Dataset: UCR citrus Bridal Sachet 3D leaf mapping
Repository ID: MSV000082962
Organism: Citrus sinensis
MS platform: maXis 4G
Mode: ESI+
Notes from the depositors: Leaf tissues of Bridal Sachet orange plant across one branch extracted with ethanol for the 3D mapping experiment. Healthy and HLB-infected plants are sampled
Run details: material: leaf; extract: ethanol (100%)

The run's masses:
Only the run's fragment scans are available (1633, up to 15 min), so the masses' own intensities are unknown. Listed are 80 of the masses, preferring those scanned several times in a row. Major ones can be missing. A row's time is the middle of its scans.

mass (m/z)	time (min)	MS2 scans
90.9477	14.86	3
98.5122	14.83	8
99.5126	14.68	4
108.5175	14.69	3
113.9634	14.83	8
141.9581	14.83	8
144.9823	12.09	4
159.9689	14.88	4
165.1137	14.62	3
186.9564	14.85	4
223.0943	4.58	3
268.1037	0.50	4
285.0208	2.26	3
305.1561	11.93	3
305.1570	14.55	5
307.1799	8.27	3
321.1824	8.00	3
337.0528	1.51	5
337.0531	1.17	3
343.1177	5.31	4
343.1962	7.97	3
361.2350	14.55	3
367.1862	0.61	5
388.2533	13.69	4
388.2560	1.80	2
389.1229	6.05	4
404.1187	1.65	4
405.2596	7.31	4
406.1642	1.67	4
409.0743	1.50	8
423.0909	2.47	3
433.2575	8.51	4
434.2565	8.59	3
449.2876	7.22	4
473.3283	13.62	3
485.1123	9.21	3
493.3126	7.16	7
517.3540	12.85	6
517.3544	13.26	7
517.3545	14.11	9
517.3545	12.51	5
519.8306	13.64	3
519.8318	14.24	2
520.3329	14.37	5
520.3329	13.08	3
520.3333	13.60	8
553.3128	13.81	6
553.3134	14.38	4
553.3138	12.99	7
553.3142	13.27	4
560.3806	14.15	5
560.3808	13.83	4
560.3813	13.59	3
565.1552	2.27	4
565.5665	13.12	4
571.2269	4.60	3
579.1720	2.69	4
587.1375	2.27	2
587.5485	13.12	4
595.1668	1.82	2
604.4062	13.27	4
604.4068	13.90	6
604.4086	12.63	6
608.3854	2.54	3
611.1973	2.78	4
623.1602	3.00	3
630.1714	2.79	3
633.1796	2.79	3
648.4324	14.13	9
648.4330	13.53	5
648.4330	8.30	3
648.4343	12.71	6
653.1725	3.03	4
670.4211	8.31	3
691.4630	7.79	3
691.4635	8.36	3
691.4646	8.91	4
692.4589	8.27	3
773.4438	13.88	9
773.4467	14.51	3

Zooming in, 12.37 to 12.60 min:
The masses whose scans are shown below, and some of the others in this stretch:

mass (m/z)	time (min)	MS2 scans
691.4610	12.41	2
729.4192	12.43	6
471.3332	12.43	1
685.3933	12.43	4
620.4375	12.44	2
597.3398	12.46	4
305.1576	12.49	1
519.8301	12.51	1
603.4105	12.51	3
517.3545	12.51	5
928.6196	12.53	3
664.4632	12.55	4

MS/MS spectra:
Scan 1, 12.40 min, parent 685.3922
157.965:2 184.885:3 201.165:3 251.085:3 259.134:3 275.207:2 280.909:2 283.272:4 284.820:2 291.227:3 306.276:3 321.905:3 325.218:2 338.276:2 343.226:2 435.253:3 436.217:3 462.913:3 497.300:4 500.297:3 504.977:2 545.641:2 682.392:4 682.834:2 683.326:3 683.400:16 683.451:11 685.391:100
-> Best ion formula, uncertain: C34H62KO11+. Another ion of the same compound would help confirm this.

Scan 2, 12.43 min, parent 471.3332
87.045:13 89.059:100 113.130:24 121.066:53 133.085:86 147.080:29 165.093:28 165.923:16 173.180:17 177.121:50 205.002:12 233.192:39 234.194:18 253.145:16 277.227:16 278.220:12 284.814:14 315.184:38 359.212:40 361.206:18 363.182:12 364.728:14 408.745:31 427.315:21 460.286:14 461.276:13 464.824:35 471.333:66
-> Best ion formula, uncertain: C26H47O7+. This scan alone may not settle the call. Some main peaks are unassigned, so the spectrum may be mixed.

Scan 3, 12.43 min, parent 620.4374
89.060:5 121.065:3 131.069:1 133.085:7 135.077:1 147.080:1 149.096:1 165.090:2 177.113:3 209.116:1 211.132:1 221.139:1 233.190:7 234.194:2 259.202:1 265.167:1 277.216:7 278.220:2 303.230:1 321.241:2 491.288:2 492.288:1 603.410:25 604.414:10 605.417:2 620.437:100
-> Tentatively Igepal CA, CC(C)(C)CC(C)(C)c1ccc(OCCOCCOCCOCCOCCOCCOCCOCCOCCO)cc1 (C32H58O10, [M+NH4]+). Likely class: Benzene and substituted derivatives.
Possible structures for C32H58O10 [M+NH4]+ (probability):
0.60 Igepal CA, CC(C)(C)CC(C)(C)c1ccc(OCCOCCOCCOCCOCCOCCOCCOCCOCCO)cc1
0.13 CCCCCCCCc1ccc(OCCOCCOCCOCCOCCOCCOCCOCCOCCO)cc1
0.27 not listed
Peak formulas, by exact mass:
89.060: C4H9O2+
121.065: C8H9O+
147.080: C10H11O+
165.090: C10H13O2+
221.139: C10H21O5+
277.216: C18H29O2+
321.241: C20H33O3+
491.288: C24H43O10+
603.410: C32H59O10+ (NH3 lost)
620.437: C32H62NO10+ precursor

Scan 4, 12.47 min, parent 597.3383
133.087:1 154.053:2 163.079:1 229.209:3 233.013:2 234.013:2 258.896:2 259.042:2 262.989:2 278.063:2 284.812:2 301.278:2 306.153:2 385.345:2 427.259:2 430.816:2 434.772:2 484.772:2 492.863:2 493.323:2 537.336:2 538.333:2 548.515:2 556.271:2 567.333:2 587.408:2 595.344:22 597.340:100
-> Composition C30H54KO9+; not identified further. Another ion of the same compound would help confirm this.

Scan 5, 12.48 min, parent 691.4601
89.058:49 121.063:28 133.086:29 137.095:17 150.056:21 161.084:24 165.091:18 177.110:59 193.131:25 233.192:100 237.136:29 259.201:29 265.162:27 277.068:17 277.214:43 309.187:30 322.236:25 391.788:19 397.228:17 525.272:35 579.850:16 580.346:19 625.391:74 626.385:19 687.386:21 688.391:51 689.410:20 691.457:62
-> Best ion formula, uncertain: C36H67O12+. This scan alone may not settle the call. Some main peaks are unassigned, so the spectrum may be mixed.

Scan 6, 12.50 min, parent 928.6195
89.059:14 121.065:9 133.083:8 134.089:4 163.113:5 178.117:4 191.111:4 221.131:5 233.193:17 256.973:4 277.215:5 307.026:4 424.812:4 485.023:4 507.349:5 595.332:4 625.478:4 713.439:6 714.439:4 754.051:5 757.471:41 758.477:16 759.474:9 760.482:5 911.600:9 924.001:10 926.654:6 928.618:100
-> Fragments with one fitting formula: 89.059 C4H9O2+. Commonly read as 89.059 (polyethylene glycol unit), though other structures fit.

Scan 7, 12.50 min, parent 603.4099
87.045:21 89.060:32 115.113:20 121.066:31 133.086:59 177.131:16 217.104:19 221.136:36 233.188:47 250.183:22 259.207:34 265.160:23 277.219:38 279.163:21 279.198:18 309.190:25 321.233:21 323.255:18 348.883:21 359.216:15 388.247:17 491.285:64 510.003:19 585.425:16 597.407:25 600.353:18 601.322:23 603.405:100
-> Best ion formula, uncertain: C32H59O10+.

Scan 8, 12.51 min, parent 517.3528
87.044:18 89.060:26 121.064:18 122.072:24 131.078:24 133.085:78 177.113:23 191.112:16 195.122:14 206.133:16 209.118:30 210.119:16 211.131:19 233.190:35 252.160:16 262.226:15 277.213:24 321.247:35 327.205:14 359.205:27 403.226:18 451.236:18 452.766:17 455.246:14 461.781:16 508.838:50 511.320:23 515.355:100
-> Best ion formula, uncertain: C31H49O6+. This scan alone may not settle the call. Some main peaks are unassigned, so the spectrum may be mixed.

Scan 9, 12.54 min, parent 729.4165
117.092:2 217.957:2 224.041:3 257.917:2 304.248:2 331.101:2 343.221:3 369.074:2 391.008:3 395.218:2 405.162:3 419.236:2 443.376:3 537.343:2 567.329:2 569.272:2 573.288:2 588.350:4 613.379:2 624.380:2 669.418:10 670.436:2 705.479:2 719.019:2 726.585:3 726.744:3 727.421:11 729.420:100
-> Composition C36H66KO12+; not identified further. Another ion of the same compound would help confirm this.

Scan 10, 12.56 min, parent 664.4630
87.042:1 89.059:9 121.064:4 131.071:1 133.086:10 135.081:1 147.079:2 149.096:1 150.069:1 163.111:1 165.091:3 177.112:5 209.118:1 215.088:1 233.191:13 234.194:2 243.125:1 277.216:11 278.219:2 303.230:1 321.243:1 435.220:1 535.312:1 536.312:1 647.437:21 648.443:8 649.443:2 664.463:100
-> Tentatively Oxtoxynol-10, CC(C)(C)CC(C)(C)c1ccc(OCCOCCOCCOCCOCCOCCOCCOCCOCCOCCO)cc1 (C34H62O11, [M+NH4]+). Likely class: Benzene and substituted derivatives.
Possible structures for C34H62O11 [M+NH4]+ (probability):
0.60 Oxtoxynol-10, CC(C)(C)CC(C)(C)c1ccc(OCCOCCOCCOCCOCCOCCOCCOCCOCCOCCO)cc1
0.10 CCCCCCCCc1ccc(OCCOCCOCCOCCOCCOCCOCCOCCOCCOCCO)cc1
0.04 CCCCCC(C)(C)c1ccc(OCCOCCOCCOCCOCCOCCOCCOCCOCCOCCO)cc1
0.26 not listed
Peak formulas, by exact mass:
89.059: C4H9O2+
121.064: C8H9O+
147.079: C10H11O+
149.096: C10H13O+
163.111: C11H15O+
165.091: C10H13O2+
209.118: C12H17O3+
277.216: C18H29O2+
303.230: C20H31O2+
321.243: C20H33O3+
647.437: C34H63O11+ (NH3 lost)
664.463: C34H66NO11+ precursor

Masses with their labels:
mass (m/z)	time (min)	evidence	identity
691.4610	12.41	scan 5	tentatively C36H67O12+ (the spectrum may be mixed)
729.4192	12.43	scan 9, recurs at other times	probably C36H66KO12+ (perhaps background, or a peak's tail)
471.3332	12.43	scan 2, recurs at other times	tentatively C26H47O7+ (the spectrum may be mixed) (perhaps background, or a peak's tail)
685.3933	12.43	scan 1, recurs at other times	tentatively C34H62KO11+ (perhaps background, or a peak's tail)
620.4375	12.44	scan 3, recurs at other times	tentatively Igepal CA, C32H58O10 [M+NH4]+, usually a lab contaminant (perhaps background, or a peak's tail)
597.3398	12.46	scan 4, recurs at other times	probably C30H54KO9+ (perhaps background, or a peak's tail)
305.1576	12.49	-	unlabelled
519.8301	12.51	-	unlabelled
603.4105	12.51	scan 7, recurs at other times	tentatively C32H59O10+ (perhaps background, or a peak's tail)
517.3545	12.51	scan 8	tentatively C31H49O6+ (the spectrum may be mixed)
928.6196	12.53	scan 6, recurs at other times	unlabelled (perhaps background, or a peak's tail)
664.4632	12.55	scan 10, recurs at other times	tentatively Oxtoxynol-10, C34H62O11 [M+NH4]+, usually a lab contaminant (perhaps background, or a peak's tail)